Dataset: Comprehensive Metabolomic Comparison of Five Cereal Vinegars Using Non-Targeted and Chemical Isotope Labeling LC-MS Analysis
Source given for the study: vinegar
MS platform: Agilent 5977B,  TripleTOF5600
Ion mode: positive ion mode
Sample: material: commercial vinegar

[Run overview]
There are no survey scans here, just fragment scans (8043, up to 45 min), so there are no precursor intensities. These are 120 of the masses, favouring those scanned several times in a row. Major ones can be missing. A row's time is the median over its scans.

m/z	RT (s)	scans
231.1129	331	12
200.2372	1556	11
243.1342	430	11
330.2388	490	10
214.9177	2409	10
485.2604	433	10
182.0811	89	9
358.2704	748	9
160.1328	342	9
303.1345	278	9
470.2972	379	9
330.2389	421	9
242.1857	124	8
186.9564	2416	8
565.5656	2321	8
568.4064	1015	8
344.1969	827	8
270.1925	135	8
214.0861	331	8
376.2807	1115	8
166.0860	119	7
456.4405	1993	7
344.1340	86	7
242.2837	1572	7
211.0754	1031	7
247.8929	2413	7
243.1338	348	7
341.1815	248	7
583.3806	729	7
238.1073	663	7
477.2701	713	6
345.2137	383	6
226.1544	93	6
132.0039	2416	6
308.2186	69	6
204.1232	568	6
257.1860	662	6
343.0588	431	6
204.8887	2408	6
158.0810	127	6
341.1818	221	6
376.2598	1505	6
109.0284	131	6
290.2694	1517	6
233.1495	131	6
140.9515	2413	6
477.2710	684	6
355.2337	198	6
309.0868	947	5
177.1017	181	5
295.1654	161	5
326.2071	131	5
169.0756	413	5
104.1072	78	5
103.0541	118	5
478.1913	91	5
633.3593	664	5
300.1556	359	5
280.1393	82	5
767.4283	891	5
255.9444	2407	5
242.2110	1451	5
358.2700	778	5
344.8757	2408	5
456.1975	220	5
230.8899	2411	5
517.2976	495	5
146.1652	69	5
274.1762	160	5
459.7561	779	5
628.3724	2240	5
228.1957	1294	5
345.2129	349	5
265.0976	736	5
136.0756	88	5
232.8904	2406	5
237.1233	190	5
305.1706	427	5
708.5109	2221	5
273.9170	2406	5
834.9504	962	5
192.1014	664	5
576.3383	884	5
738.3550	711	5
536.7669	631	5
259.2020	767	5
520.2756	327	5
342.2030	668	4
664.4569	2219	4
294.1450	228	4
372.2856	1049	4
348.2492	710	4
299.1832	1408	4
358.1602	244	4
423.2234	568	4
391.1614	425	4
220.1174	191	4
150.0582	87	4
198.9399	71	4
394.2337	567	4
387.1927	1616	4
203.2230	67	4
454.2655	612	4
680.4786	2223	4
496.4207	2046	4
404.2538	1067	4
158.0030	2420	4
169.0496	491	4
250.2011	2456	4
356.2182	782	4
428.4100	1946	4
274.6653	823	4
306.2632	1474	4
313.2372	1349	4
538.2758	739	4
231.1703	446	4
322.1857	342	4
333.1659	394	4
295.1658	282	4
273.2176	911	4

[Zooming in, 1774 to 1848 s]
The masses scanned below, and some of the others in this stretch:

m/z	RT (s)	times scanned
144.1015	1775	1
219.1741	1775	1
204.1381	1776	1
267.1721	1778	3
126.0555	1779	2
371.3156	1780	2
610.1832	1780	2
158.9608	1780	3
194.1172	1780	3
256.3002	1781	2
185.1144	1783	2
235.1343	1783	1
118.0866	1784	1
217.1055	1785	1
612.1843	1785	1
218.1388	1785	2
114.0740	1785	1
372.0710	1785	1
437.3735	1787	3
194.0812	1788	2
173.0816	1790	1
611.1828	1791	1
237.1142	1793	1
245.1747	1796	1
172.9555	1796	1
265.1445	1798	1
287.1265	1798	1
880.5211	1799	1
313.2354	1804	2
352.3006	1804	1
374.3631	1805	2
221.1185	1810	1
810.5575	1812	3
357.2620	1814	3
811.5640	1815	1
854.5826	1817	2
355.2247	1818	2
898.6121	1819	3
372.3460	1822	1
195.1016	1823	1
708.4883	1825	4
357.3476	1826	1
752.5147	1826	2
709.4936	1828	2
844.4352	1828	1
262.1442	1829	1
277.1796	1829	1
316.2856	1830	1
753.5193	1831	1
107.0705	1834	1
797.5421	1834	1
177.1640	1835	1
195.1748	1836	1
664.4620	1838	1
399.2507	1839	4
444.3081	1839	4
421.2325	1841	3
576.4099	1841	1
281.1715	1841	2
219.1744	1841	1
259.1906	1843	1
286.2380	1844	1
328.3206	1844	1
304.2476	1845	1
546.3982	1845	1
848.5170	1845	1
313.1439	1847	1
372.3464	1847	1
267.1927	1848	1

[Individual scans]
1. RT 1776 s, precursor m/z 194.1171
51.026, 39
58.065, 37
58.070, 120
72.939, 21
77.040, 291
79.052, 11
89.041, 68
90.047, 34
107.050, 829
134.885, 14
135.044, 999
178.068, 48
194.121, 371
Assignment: Ion formula C11H16NO2+; adduct and structure open. Estimated probability 1.00.
Assigned peaks: 135.044 C8H7O2+ (C3H9N lost) | 107.050 C7H7O+ (C4H9NO lost)

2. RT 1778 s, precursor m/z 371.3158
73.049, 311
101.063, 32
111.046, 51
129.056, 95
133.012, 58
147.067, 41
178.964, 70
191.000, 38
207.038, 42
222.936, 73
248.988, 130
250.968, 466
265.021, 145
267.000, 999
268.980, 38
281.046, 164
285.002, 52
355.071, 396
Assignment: Likely siloxane background ion. Estimated probability 0.95.

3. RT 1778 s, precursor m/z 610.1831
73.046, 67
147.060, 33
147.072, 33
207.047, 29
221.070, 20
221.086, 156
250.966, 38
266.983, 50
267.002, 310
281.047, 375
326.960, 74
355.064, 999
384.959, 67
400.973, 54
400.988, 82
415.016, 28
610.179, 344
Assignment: Likely siloxane background ion. Estimated probability 0.95.

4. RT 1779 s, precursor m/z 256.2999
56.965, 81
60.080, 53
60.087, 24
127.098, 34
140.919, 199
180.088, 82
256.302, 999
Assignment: Best ion formula, uncertain: C17H38N+.

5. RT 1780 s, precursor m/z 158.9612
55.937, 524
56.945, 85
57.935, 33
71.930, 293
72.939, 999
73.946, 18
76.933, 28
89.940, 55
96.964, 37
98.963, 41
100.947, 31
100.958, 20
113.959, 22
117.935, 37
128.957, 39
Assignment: Likely inorganic or metal-containing ion. Estimated probability 0.80.

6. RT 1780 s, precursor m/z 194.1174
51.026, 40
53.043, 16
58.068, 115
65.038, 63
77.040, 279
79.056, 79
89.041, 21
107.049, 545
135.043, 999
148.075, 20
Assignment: Ion formula C11H16NO2+; adduct and structure open. A better scan would help confirm this. Estimated probability 0.98.
Assigned peaks: 135.043 C8H7O2+ (C3H9N lost) | 107.049 C7H7O+ (C4H9NO lost) | 65.038 C5H5+

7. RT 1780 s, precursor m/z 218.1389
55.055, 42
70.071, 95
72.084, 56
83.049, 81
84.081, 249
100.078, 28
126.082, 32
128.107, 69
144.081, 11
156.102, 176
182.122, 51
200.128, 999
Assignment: Ion formula C10H20NO4+; adduct and structure open. Estimated probability 1.00.
Assigned peaks: 200.128 C10H18NO3+ (H2O lost) | 156.102 C8H14NO2+ (C2H6O2 lost) | 128.107 C7H14NO+ (C3H6O3 lost) | 84.081 C5H10N+ | 83.049 C5H7O+ | 55.055 C4H7+

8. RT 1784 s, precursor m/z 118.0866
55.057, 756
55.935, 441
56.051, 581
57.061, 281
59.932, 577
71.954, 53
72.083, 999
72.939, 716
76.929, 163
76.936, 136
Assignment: Ion formula C5H12NO2+; adduct and structure open. Much of the strong signal is not assigned to this ion.

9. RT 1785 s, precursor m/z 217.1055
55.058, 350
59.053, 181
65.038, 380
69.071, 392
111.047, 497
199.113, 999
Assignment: Small ions: 65.038 C5H5+.

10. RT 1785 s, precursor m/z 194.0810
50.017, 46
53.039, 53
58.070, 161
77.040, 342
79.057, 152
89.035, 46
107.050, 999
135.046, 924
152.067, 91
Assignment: Best ion formula, uncertain: C10H12NO3+. The call may need more than this one scan. Estimated probability 0.80.
Assigned peaks: 107.050 C7H7O+ (C3H5NO2 lost) | 77.040 C6H5+ | 53.039 C4H5+

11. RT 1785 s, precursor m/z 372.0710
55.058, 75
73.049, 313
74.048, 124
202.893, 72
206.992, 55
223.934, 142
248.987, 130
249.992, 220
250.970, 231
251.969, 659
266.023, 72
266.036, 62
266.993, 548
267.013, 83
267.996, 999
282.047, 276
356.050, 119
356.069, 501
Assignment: Ranked ion formulas (unconfirmed): C15H14F3N3O3P+, score 0.14.

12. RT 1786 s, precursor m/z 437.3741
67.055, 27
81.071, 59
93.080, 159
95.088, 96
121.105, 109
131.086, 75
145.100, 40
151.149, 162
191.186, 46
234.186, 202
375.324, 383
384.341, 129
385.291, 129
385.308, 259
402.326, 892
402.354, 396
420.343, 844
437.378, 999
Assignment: Small ions: 151.149 C11H19+, 131.086 C10H11+.

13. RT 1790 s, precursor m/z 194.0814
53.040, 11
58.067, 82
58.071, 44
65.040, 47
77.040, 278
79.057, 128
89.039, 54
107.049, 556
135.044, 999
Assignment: Ion formula C10H12NO3+; adduct and structure open. Estimated probability 1.00.
Assigned peaks: 135.044 C8H7O2+ (C2H5NO lost) | 107.049 C7H7O+ (C3H5NO2 lost) | 89.039 C7H5+

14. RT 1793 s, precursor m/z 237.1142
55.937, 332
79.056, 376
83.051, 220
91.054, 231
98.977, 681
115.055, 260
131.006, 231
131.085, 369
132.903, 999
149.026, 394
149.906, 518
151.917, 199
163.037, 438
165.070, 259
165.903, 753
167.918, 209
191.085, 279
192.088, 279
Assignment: Small ions: 131.085 C10H11+, 115.055 C9H7+, 91.054 C7H7+. Possible markers: 91.054 (benzyl or tropylium).

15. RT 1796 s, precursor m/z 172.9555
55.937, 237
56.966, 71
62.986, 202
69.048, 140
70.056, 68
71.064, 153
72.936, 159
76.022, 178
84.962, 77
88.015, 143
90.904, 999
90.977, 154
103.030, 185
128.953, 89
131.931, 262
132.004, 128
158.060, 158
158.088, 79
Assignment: Likely inorganic or metal-containing ion. Estimated probability 0.80.

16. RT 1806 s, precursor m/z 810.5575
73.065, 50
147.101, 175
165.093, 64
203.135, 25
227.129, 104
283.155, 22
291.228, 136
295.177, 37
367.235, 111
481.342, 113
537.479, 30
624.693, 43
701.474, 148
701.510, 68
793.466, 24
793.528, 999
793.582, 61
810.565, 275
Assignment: Ion C41H80NO14+, likely [M+NH4]+ of C41H76O14; structure open. Estimated probability 0.73.
Assigned peaks: 810.565 C41H80NO14+ precursor | 793.528 C41H77O14+ (NH3 lost) | 227.129 C12H19O4+ | 147.101 C7H15O3+ | 73.065 C4H9O+

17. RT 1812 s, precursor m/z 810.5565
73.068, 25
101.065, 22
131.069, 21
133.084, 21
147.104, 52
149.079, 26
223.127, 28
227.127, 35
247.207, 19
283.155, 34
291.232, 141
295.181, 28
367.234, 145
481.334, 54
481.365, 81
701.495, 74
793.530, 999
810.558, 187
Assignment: Ion C41H80NO14+, likely [M+NH4]+ of C41H76O14; structure open. Estimated probability 0.75.
Assigned peaks: 810.558 C41H80NO14+ precursor | 793.530 C41H77O14+ (NH3 lost) | 367.234 C17H35O8+ | 291.232 C19H31O2+

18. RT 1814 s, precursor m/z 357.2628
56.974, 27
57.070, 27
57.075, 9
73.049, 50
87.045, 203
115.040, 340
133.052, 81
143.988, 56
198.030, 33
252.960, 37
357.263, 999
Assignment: Ranked ion formulas (unconfirmed): C20H37O5+, score 0.52. If right, neutral C20H36O5, [M+H]+. Under C20H37O5+: assigned ions: 115.040 C5H7O3+, 87.045 C4H7O2+, 57.070 C4H9+.

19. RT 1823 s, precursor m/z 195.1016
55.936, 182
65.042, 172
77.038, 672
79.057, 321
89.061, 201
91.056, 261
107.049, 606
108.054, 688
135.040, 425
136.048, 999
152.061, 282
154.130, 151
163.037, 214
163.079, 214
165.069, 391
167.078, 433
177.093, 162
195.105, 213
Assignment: Small ions: 107.049 C7H7O+, 77.038 C6H5+.

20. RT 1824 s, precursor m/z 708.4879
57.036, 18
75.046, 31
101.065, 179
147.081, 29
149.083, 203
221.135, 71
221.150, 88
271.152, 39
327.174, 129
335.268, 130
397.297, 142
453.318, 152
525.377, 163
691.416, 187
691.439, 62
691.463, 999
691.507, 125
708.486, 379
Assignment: Best ion formula, uncertain: C36H70NO12+. A better scan would help confirm this. Estimated probability 0.90.
Assigned peaks: 708.486 C36H70NO12+ precursor | 691.463 C36H67O12+ (NH3 lost) | 397.297 C23H41O5+ | 327.174 C24H23O+

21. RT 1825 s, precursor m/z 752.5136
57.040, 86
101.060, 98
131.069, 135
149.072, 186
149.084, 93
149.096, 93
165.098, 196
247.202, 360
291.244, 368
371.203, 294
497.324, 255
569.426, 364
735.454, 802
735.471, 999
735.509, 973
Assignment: Best ion formula, uncertain: C38H74NO13+. A better scan would help confirm this.

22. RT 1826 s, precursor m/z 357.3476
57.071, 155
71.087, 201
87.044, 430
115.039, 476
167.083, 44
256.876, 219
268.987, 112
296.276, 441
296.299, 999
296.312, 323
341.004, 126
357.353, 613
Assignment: Small ions: 115.039 C5H7O3+, 87.044 C4H7O2+.

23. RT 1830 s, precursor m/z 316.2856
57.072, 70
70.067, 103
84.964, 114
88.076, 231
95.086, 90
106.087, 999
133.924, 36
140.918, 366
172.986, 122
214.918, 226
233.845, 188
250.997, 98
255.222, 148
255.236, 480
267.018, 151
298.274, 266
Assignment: Ion C18H38NO3+, likely [M+H]+ of C18H37NO3; structure open.

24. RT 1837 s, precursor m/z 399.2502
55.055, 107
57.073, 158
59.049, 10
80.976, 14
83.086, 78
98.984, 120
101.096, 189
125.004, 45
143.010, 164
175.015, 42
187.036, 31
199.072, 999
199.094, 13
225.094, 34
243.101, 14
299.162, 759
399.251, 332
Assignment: [M+H]+, C18H39O7P, CCCCOCCOP(=O)(OCCOCCCC)OCCOCCCC, Tri(butoxyethyl)phosphate [level 2].
Assigned peaks: 399.251 C18H40O7P+ precursor | 299.162 C12H28O6P+ | 243.101 C8H20O6P+ | 143.010 C2H8O5P+ | 101.096 C6H13O+ | 98.984 H4O4P+ | 83.086 C6H11+ | 59.049 C3H7O+

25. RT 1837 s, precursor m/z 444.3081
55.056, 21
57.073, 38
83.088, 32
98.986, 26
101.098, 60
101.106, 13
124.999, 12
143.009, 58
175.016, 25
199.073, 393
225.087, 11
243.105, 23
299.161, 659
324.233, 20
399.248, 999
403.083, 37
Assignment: Ion C20H47NO7P+, likely [M+NH4]+ of C20H43O7P; structure open. A better scan would help confirm this. Estimated probability 0.79.
Assigned peaks: 299.161 C12H28O6P+ | 199.073 C6H16O5P+

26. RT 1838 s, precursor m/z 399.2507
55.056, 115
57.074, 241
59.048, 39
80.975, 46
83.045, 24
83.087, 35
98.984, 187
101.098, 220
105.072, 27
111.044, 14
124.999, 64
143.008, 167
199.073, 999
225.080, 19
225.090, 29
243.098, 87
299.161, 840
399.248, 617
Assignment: Level 2: Tri(butoxyethyl)phosphate | C18H39O7P | [M+H]+ | CCCCOCCOP(=O)(OCCOCCCC)OCCOCCCC.
Assigned peaks: 399.248 C18H40O7P+ precursor | 225.090 C8H18O5P+ | 199.073 C6H16O5P+ | 124.999 C2H6O4P+ | 98.984 H4O4P+

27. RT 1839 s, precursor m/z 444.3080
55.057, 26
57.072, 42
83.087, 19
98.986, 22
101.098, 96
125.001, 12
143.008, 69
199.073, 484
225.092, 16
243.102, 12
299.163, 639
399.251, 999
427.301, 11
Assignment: Ion C20H47NO7P+, likely [M+NH4]+ of C20H43O7P; structure open. Estimated probability 0.86.
Assigned peaks: 399.251 C18H40O7P+ (C2H7N lost) | 299.163 C12H28O6P+ | 199.073 C6H16O5P+

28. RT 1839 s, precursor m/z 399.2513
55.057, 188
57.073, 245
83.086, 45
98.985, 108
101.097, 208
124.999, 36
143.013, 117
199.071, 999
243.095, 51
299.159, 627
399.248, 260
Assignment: Ion formula C18H40O7P+; adduct and structure open. A better scan would help confirm this.

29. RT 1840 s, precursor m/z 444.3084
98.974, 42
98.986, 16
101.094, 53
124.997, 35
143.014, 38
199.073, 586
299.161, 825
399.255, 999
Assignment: Ion C20H47NO7P+, likely [M+NH4]+ of C20H43O7P; structure open. Estimated probability 0.82.
Structure candidates for C20H43O7P [M+NH4]+, most likely first: CCCCCCOCCOP(=O)(OCCOCCCC)OCCOCCCC (in silico) 10% | something else 90%
Assigned peaks: 299.161 C12H28O6P+ | 199.073 C6H16O5P+

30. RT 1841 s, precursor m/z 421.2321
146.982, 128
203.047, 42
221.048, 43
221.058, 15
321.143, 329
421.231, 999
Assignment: Elutes with scan 24, and the two masses fit one molecule, C18H39O7P, as [M+H]+ there and [M+Na]+ here. Tentatively Tri(butoxyethyl)phosphate, CCCCOCCOP(=O)(OCCOCCCC)OCCOCCCC (C18H39O7P, [M+Na]+). Estimated probability 0.51.
Structure candidates for C18H39O7P [M+Na]+, most likely first: Tri(butoxyethyl)phosphate, CCCCOCCOP(=O)(OCCOCCCC)OCCOCCCC 60% | something else 40%
Assigned peaks: 421.231 C18H39NaO7P+ precursor | 321.143 C12H27NaO6P+ | 146.982 C2H5NaO4P+

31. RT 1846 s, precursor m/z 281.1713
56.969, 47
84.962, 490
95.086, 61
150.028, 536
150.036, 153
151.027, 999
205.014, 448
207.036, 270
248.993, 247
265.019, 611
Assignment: Ion formula C14H26NaO4+; adduct and structure open. This ion alone may not settle the call. Much of the strong signal is not assigned to this ion.

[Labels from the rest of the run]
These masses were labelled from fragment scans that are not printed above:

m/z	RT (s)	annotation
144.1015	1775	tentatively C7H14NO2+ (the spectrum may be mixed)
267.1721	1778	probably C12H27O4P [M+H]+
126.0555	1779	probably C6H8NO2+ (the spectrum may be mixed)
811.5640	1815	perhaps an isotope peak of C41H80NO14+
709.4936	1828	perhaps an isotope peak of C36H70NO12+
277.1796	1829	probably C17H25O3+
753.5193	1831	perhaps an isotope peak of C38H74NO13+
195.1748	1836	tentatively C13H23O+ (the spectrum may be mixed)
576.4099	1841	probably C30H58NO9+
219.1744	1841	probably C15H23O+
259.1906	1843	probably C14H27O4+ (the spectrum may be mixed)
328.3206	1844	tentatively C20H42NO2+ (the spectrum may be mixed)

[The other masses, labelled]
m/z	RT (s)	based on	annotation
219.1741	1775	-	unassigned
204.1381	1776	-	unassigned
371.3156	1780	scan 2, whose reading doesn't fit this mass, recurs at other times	unassigned (perhaps background, or a peak's tail)
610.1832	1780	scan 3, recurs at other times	probably a siloxane background ion (perhaps background, or a peak's tail)
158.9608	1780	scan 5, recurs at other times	probably an inorganic or metal-containing ion (perhaps background, or a peak's tail)
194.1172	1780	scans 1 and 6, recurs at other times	C11H16NO2+ (perhaps background, or a peak's tail)
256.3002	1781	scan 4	tentatively C17H38N+
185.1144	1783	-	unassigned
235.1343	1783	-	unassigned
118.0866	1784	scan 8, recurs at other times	probably C5H12NO2+ (the spectrum may be mixed) (perhaps background, or a peak's tail)
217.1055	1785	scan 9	unassigned
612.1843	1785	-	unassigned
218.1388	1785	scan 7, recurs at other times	C10H20NO4+ (perhaps background, or a peak's tail)
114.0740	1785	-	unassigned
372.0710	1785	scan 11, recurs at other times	unassigned (perhaps background, or a peak's tail)
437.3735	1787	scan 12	unassigned
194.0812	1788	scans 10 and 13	tentatively C10H12NO3+
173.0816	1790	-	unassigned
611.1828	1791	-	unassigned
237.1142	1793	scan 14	unassigned
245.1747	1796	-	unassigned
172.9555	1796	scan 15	probably an inorganic or metal-containing ion
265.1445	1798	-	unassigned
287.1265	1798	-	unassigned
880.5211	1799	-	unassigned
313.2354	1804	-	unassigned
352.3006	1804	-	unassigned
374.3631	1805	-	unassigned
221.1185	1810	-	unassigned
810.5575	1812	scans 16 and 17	probably C41H76O14 [M+NH4]+
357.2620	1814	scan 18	unassigned
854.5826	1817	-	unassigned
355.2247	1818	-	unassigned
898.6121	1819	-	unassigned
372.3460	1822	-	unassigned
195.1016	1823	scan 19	unassigned
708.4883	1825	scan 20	tentatively C36H70NO12+
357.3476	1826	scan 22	unassigned
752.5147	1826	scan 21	tentatively C38H74NO13+
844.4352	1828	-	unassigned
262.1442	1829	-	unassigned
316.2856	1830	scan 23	probably C18H37NO3 [M+H]+
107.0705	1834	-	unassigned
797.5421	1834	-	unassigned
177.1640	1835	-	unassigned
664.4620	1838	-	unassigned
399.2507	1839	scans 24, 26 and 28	putatively Tri(butoxyethyl)phosphate, C18H39O7P [M+H]+, usually a lab contaminant
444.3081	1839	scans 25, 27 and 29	probably C20H43O7P [M+NH4]+
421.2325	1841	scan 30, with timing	probably [M+Na]+ of the molecule that gives 399.2507 (putatively Tri(butoxyethyl)phosphate), usually a lab contaminant
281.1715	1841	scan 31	probably C14H26NaO4+ (the spectrum may be mixed)
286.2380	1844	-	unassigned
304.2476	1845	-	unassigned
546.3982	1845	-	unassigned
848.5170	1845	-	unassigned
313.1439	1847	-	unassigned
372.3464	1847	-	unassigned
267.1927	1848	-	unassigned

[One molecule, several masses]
- At 1839 s, 2 masses probably come from one molecule, putatively Tri(butoxyethyl)phosphate (C18H39O7P), usually a lab contaminant: 399.2507 [M+H]+ and 421.2325 [M+Na]+.